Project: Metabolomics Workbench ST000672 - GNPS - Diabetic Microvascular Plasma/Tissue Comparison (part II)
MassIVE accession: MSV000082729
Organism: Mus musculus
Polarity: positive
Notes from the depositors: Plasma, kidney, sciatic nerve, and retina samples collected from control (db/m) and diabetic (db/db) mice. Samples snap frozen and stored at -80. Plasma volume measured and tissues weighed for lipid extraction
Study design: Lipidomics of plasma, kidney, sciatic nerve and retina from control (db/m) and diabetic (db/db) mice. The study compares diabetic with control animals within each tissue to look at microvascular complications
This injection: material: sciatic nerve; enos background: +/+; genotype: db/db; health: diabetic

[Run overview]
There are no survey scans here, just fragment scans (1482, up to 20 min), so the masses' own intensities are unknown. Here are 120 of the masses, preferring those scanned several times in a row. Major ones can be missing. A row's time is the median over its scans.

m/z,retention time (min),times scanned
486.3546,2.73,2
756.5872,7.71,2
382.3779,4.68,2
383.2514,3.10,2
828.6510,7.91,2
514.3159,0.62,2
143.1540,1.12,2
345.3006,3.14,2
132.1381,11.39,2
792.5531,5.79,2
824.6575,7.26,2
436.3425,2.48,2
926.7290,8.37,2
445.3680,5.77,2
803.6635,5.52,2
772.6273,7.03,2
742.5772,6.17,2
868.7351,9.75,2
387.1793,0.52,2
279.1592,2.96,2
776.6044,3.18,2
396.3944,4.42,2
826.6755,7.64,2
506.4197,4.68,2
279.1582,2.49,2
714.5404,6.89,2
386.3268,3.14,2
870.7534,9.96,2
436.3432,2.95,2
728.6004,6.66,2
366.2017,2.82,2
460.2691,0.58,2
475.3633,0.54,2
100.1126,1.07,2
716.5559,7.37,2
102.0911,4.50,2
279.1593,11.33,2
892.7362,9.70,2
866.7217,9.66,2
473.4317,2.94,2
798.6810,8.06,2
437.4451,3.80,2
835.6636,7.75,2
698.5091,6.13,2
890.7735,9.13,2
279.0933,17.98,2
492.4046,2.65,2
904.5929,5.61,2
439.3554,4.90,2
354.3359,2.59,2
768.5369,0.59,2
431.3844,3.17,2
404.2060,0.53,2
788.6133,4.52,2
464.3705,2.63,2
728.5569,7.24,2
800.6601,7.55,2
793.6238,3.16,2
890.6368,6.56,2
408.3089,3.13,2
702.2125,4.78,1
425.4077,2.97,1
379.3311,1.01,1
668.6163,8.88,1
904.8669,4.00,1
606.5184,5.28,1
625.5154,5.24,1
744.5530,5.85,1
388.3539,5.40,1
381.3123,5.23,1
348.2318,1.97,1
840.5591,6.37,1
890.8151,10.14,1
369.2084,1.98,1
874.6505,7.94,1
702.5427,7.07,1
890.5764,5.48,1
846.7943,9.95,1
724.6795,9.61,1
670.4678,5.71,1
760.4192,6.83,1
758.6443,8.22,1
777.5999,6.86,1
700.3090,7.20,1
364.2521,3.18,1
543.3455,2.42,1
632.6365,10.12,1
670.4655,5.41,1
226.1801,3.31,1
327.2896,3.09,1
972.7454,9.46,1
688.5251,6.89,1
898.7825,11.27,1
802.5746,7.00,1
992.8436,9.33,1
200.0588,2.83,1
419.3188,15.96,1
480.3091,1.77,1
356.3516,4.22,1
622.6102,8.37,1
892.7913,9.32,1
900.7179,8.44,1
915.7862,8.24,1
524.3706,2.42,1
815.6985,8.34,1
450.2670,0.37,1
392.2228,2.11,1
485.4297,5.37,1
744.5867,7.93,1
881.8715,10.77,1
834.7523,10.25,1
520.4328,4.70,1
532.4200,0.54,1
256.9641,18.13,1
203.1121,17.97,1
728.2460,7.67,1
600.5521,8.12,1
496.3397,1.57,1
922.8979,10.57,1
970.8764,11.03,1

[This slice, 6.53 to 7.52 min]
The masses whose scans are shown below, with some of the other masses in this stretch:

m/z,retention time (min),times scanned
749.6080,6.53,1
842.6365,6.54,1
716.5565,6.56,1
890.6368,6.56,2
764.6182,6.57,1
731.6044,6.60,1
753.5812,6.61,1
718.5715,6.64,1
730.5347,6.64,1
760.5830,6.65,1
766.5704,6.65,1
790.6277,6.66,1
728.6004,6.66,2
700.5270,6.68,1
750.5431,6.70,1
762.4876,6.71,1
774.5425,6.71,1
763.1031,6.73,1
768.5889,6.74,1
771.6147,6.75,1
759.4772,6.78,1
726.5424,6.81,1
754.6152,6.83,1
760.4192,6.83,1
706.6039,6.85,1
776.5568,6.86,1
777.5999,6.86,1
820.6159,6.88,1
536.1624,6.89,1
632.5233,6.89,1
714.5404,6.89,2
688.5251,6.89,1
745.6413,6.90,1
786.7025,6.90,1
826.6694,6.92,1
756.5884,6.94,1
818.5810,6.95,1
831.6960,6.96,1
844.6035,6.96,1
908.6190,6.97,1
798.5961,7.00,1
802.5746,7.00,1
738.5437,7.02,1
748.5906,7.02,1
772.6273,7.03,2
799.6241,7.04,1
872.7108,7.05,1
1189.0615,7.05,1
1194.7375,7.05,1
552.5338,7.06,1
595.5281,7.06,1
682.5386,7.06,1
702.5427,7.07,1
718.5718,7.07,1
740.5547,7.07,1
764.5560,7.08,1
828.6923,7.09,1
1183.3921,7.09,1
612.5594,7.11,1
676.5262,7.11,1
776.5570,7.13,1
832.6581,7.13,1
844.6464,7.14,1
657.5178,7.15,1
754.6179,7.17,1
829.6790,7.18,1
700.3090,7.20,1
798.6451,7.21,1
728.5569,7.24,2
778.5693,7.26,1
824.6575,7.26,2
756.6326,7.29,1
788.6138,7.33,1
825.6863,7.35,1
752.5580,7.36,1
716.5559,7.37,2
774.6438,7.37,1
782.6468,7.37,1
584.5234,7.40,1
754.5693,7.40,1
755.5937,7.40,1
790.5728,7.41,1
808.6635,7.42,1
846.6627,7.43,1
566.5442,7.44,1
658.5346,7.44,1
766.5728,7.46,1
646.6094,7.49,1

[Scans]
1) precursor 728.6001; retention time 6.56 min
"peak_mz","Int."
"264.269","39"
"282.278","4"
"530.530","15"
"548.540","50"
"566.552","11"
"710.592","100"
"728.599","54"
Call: Assigned product ions: 710.592 C42H80NO7+, 548.540 C36H70NO2+. HexCer 18:1;O2/18:0, C42H81NO8, [M+H]+; hexosylceramide by its class-specific fragments.

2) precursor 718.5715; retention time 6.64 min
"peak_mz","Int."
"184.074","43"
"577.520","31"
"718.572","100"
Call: Lipid: PC O-32:1 (C40H80NO7P, [M+H]+). Only the total of carbons and double bonds is known.

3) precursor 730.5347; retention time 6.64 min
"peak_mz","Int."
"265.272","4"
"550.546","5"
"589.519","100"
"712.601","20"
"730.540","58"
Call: phosphatidylethanolamine; PE 35:2; C40H76NO8P; [M+H]+.

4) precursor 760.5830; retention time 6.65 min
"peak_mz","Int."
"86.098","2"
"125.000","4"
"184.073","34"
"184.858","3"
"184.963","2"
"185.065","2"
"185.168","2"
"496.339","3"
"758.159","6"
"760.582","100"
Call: [M+H]+ of PC 34:1, C42H82NO8P (rule-based lipid annotation).

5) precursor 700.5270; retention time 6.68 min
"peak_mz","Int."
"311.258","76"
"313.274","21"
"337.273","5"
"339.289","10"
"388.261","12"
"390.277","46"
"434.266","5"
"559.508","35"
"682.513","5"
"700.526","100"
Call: Assigned product ions: 559.508 C37H67O3+, 390.277 C20H41NO4P+, 388.261 C20H39NO4P+, 339.289 C21H39O3+, 313.274 C19H37O3+, 311.258 C19H35O3+. C39H75NO7P+; most likely C39H74NO7P as [M+H]+. No structure assigned. Confidence 1.00. Likely class: Glycerophospholipids.

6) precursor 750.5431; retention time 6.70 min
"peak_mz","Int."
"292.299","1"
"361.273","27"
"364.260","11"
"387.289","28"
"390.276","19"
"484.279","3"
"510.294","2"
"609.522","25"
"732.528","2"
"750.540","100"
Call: C43H77NO7P+; most likely C43H76NO7P as [M+H]+. No structure assigned. Confidence 0.98. Likely class: Glycerophospholipids.

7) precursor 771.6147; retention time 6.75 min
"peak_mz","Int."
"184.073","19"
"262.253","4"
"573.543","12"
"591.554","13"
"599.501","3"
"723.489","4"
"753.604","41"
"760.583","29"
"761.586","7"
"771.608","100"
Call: Precursor loses H2O to 753.604, C6H12O6 to 591.554. Formula: undetermined. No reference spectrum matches.

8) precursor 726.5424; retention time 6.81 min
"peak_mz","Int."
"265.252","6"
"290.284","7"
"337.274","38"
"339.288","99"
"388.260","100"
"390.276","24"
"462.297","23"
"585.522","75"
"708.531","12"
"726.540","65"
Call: Peaks explained: 585.522 C39H69O3+, 462.297 C23H45NO6P+, 390.276 C20H41NO4P+, 388.260 C20H39NO4P+, 339.288 C21H39O3+, 337.274 C21H37O3+. C41H77NO7P+; most likely C41H76NO7P as [M+H]+. No structure assigned. Confidence 0.99. Likely class: Glycerophospholipids.

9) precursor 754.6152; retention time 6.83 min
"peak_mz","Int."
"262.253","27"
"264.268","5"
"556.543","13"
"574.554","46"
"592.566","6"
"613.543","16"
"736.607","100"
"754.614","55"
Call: Level 3: related to HexCer 42:2;O2, with -C4H8 (-56.0626 Da). So [M+H]+ of C44H83NO8. Most simply C4H8 fewer (shorter chain), position undetermined. Treat the relationship as a lead only.

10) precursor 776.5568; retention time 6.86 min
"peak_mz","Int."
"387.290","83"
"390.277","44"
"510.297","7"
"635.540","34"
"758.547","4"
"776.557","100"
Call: Assigned product ions: 758.547 C45H77NO6P+, 510.297 C27H45NO6P+, 387.290 C25H39O3+. C45H79NO7P+; most likely C45H78NO7P as [M+H]+. No structure assigned. Confidence 0.99. Likely class: Glycerophospholipids.

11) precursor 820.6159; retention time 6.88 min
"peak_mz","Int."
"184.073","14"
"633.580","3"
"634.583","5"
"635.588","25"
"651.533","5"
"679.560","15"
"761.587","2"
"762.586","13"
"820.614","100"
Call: ether phosphatidylcholine; PC O-40:6; C48H86NO7P; [M+H]+.

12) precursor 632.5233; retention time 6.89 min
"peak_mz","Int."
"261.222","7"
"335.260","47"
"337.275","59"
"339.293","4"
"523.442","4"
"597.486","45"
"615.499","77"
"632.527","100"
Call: Assigned product ions: 615.499 C39H67O5+, 597.486 C39H65O4+, 337.275 C21H37O3+. The ion is C39H70NO5+. Confidence 1.00.

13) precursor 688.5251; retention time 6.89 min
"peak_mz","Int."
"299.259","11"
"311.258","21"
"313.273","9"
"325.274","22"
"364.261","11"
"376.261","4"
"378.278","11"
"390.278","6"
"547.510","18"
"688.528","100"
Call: C38H75NO7P+; most likely C38H74NO7P as [M+H]+. No structure assigned. Confidence 1.00.

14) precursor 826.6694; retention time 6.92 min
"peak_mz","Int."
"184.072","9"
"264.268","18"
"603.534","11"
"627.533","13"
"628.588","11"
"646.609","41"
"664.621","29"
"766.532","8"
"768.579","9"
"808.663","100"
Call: Precursor loses H2O to 808.663, C6H10O5 to 664.621, C6H12O6 to 646.609. Formula: undetermined. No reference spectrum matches.

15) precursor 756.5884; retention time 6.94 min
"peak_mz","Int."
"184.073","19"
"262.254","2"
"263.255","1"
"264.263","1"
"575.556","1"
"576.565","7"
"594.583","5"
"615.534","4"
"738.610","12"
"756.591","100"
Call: Assigned ions: 594.583 C38H76NO3+, 184.073 C5H15NO4P+. Best ion formula, uncertain: C43H83NO7P+. Confidence 0.54.

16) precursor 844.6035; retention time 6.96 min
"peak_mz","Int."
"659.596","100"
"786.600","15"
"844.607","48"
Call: Assigned ions: 786.600 C44H85NO8P+, 659.596 C43H79O4+. Lipid: PS 40:2 (C46H86NO10P, [M+H]+).

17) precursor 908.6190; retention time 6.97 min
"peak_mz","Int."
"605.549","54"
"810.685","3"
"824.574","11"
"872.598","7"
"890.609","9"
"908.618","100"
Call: Precursor loses H2O to 890.609, 2 H2O to 872.598. Formula: undetermined. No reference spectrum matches.

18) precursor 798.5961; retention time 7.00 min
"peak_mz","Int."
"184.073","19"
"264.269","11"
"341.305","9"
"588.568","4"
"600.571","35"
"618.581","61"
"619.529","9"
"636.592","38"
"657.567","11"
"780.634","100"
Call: Assigned product ions: 636.592 C40H78NO4+, 618.581 C40H76NO3+, 600.571 C40H74NO2+, 184.073 C5H15NO4P+. Best ion formula, uncertain: C45H85NO8P+. Confidence 0.61.

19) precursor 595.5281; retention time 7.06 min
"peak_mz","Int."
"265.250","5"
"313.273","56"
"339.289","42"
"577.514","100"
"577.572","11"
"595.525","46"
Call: Assigned ions: 339.289 C21H39O3+, 313.273 C19H37O3+. The ion is C37H71O5+.

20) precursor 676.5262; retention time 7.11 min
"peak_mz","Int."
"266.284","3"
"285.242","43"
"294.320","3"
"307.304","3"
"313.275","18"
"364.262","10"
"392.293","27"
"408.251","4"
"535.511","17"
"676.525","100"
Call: Fragments: 392.293 C20H43NO4P+, 313.275 C19H37O3+, 285.242 C17H33O3+. C37H75NO7P+; most likely C37H74NO7P as [M+H]+. No structure assigned. Confidence 0.99. Likely class: Glycerophospholipids.

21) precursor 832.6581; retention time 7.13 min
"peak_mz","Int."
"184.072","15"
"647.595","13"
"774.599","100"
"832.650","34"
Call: A weak lead: PC 38:2, C46H88NO8P, [M+NH4]+. What was isolated is the M+1 isotope of that ion. Confidence 0.54.

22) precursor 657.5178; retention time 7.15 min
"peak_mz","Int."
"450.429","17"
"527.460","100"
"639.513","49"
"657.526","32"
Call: Assigned product ions: 639.513 C37H71N2O4S+, 450.429 C29H56NO2+. C37H73N2O5S+; most likely C37H72N2O5S as [M+H]+. No structure assigned. Confidence 0.96.
Ranked candidates for C37H72N2O5S [M+H]+:
- CCCCCCCCCCCCCCCCCCCCCCCCCC(=O)SCCNC(=O)CCNC(=O)C(O)C(C)(C)CO (in silico), p=12%
- none of these, p=88%

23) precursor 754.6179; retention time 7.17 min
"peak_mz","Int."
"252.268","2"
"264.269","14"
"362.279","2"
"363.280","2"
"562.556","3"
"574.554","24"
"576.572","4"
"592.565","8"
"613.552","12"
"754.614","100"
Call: Assigned ions: 592.565 C38H74NO3+, 576.572 C38H74NO2+, 574.554 C38H72NO2+, 562.556 C37H72NO2+, 264.269 C18H34N+, 252.268 C17H34N+. HexCer 18:1;O2/20:1, C44H83NO8, [M+H]+; hexosylceramide by its class-specific fragments.

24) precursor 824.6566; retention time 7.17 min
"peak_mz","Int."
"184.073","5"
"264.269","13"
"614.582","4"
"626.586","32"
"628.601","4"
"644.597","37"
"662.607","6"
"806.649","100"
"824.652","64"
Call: Precursor loses H2O to 806.649, C6H12O6 to 644.597. Formula: undetermined. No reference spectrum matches.

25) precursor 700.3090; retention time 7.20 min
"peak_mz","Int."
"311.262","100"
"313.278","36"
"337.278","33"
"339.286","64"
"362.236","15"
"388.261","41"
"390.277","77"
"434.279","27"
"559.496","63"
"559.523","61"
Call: Formula: undetermined. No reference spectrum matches.

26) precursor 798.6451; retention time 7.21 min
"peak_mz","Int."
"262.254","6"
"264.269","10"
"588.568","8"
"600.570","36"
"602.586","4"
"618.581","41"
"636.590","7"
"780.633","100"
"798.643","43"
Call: Peaks explained: 780.633 C46H86NO8+, 618.581 C40H76NO3+, 600.570 C40H74NO2+. C46H88NO9+; most likely C46H87NO9 as [M+H]+. No structure assigned. Confidence 0.99.

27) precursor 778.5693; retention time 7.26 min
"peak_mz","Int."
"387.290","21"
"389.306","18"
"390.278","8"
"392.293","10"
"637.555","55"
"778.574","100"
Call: Fragments: 389.306 C25H41O3+, 387.290 C25H39O3+. C45H81NO7P+; most likely C45H80NO7P as [M+H]+. No structure assigned. Confidence 0.97. Likely class: Glycerophospholipids.

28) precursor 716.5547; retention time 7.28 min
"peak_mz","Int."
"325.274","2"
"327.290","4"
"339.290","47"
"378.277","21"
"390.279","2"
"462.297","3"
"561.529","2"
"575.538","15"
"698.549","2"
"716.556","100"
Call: Fragment formulas: 575.538 C38H71O3+, 378.277 C19H41NO4P+, 339.290 C21H39O3+, 327.290 C20H39O3+. C40H79NO7P+; most likely C40H78NO7P as [M+H]+. No structure assigned. Confidence 0.99.

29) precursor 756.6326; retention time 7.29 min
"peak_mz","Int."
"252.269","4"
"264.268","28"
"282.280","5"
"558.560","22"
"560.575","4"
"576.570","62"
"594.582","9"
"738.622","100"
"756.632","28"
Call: Fragment formulas: 738.622 C44H84NO7+, 576.570 C38H74NO2+, 558.560 C38H72NO+, 264.268 C18H34N+. C44H86NO8+; most likely C44H85NO8 as [M+H]+. No structure assigned. Confidence 0.97.

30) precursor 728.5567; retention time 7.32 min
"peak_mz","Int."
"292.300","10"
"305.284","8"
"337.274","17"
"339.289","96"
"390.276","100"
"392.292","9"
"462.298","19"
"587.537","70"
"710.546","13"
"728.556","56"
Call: Fragments: 710.546 C41H77NO6P+, 587.537 C39H71O3+, 462.298 C23H45NO6P+, 390.276 C20H41NO4P+, 339.289 C21H39O3+, 337.274 C21H37O3+. C41H79NO7P+; most likely C41H78NO7P as [M+H]+. No structure assigned. Confidence 0.96.

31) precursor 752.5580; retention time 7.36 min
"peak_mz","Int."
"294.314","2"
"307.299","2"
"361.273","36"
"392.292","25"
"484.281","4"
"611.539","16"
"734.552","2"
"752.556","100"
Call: Fragments: 734.552 C43H77NO6P+, 611.539 C41H71O3+, 484.281 C25H43NO6P+, 392.292 C20H43NO4P+, 361.273 C23H37O3+, 307.299 C21H39O+. Lipid PE O-38:5 (C43H78NO7P, [M+H]+); chains and positions are not fixed. Confidence 0.99.

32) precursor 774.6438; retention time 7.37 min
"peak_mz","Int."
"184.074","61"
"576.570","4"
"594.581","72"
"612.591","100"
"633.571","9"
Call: Precursor loses C6H10O5 to 612.591, C6H12O6 to 594.581. Formula: undetermined. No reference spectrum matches.

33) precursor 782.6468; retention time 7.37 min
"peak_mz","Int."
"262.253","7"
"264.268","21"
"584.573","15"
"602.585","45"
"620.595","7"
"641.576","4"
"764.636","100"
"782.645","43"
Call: C46H88NO8+; most likely C46H87NO8 as [M+H]+. No structure assigned. Confidence 0.95. Likely class: Sphingolipids.

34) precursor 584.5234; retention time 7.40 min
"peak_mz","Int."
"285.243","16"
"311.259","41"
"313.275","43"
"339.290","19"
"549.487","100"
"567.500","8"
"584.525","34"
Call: Assigned product ions: 567.500 C35H67O5+, 549.487 C35H65O4+, 339.290 C21H39O3+, 313.275 C19H37O3+, 311.259 C19H35O3+, 285.243 C17H33O3+. [M+NH4]+ of DG 32:1, C35H66O5 (rule-based lipid annotation).

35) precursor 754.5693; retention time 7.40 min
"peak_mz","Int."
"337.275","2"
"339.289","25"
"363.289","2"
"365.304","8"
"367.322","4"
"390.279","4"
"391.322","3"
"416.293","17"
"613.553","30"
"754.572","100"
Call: Fragment formulas: 613.553 C41H73O3+, 416.293 C22H43NO4P+, 339.289 C21H39O3+. Lipid PE O-38:4 (C43H80NO7P, [M+H]+); chains and positions are not fixed. Confidence 0.99.

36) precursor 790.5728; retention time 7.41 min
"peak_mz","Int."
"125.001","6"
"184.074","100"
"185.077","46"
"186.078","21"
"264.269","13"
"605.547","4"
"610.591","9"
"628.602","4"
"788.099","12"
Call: Fragment formulas: 628.602 C42H78NO2+, 610.591 C42H76NO+, 605.547 C39H73O4+, 264.269 C18H34N+, 184.074 C5H15NO4P+, 125.001 C2H6O4P+. Lipid: PC O-38:7 (C46H80NO7P, [M+H]+). Sum composition; the individual chains are not resolved.

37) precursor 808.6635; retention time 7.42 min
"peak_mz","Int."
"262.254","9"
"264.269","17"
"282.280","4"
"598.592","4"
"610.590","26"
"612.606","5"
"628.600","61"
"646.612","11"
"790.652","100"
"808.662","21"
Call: Fragments: 790.652 C48H88NO7+, 646.612 C42H80NO3+, 264.269 C18H34N+, 262.254 C18H32N+. C48H90NO8+; most likely C48H89NO8 as [M+H]+. No structure assigned. Confidence 0.99. Likely class: Sphingolipids.

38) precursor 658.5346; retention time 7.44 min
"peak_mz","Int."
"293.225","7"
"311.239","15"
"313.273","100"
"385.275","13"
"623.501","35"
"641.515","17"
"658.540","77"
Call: Tentative: DG 16:0_22:6 (C41H68O5, [M+NH4]+).

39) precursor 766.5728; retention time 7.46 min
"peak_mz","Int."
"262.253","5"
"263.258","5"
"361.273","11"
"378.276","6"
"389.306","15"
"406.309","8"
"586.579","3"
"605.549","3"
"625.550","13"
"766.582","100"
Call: Formula: undetermined. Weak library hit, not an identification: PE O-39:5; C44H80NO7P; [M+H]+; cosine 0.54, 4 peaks.

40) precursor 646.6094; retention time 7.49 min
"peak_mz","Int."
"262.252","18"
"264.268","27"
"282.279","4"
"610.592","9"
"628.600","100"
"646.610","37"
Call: Fragments: 628.600 C42H78NO2+, 610.592 C42H76NO+, 264.268 C18H34N+, 262.252 C18H32N+. C42H80NO3+; most likely C42H79NO3 as [M+H]+. No structure assigned. Confidence 0.99.

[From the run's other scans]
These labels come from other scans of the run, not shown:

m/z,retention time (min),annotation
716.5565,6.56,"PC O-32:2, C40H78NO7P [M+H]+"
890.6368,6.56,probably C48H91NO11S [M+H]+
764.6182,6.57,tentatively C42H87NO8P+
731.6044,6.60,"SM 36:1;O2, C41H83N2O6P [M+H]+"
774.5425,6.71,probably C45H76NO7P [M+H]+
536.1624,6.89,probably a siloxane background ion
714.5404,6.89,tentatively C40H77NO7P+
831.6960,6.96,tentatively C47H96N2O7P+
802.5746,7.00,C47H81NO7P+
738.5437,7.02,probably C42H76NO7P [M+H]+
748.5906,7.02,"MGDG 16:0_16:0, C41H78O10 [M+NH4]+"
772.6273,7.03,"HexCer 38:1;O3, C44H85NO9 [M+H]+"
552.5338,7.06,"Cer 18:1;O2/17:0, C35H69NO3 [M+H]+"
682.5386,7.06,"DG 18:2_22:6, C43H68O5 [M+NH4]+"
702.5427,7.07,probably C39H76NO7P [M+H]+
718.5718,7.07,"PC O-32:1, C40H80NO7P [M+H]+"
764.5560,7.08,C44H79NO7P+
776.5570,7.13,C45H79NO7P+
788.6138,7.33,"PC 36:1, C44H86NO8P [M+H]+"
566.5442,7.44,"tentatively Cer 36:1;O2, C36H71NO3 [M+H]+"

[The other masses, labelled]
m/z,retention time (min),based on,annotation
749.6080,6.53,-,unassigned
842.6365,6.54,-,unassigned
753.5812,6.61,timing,probably [M+Na]+ of the molecule that gives 731.6044 (SM 36:1;O2)
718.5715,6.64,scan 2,"PC O-32:1, C40H80NO7P [M+H]+"
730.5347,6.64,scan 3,"PE 35:2, C40H76NO8P [M+H]+"
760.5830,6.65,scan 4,"PC 34:1, C42H82NO8P [M+H]+"
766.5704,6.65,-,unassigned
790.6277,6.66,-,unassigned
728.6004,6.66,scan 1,"HexCer 18:1;O2/18:0, C42H81NO8 [M+H]+"
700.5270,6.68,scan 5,probably C39H74NO7P [M+H]+
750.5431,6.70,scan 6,probably C43H76NO7P [M+H]+
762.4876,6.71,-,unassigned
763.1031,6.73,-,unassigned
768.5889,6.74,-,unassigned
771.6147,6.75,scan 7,unassigned
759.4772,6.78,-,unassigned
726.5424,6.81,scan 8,probably C41H76NO7P [M+H]+
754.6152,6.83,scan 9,probably C44H83NO8 [M+H]+
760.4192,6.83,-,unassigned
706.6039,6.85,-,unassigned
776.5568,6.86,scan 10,probably C45H78NO7P [M+H]+
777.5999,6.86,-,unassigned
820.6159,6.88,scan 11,"PC O-40:6, C48H86NO7P [M+H]+"
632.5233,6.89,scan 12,C39H70NO5+
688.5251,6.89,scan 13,probably C38H74NO7P [M+H]+
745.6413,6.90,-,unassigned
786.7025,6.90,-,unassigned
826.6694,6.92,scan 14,unassigned
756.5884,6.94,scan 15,tentatively C43H83NO7P+
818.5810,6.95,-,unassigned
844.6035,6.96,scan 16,"PS 40:2, C46H86NO10P [M+H]+"
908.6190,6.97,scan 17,unassigned
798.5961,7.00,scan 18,tentatively C45H85NO8P+
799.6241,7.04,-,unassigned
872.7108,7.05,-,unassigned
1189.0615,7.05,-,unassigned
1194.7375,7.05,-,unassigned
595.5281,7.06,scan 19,probably C37H71O5+
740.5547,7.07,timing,probably [M+Na]+ of the molecule that gives 718.5718 (PC O-32:1)
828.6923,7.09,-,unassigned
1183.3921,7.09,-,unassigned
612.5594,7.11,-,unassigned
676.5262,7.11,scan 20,probably C37H74NO7P [M+H]+
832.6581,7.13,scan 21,perhaps an isotope peak of C46H92N2O8P+
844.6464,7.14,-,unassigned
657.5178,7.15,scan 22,probably C37H72N2O5S [M+H]+
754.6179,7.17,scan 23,"HexCer 18:1;O2/20:1, C44H83NO8 [M+H]+"
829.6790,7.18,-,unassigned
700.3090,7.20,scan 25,unassigned
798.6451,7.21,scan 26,probably C46H87NO9 [M+H]+
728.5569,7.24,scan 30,probably C41H78NO7P [M+H]+
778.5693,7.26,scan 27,probably C45H80NO7P [M+H]+
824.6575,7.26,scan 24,unassigned
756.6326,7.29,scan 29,probably C44H85NO8 [M+H]+
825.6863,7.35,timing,probably [M+NH4]+ of the molecule that gives 808.6635 (C48H89NO8)
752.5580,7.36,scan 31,"PE O-38:5, C43H78NO7P [M+H]+"
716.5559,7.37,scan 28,probably C40H78NO7P [M+H]+
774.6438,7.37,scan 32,unassigned
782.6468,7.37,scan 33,probably C46H87NO8 [M+H]+
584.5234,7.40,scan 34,"DG 32:1, C35H66O5 [M+NH4]+"
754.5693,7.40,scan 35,"PE O-38:4, C43H80NO7P [M+H]+"
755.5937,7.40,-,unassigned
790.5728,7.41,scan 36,"PC O-38:7, C46H80NO7P [M+H]+"
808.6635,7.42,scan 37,probably C48H89NO8 [M+H]+
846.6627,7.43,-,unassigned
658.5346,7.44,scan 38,"tentatively DG 16:0_22:6 or an isomer, C41H68O5 [M+NH4]+"
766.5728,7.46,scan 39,unassigned
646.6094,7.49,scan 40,probably C42H79NO3 [M+H]+

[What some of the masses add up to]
- At 6.60 min, 2 masses probably come from one molecule, SM 36:1;O2 (C41H83N2O6P): 731.6044 [M+H]+ and 753.5812 [M+Na]+.
- At 7.07 min, 2 masses probably come from one molecule, PC O-32:1 (C40H80NO7P): 718.5718 [M+H]+ and 740.5547 [M+Na]+.
- At 7.42 min, 2 masses probably come from one molecule, C48H89NO8: 808.6635 [M+H]+ and 825.6863 [M+NH4]+.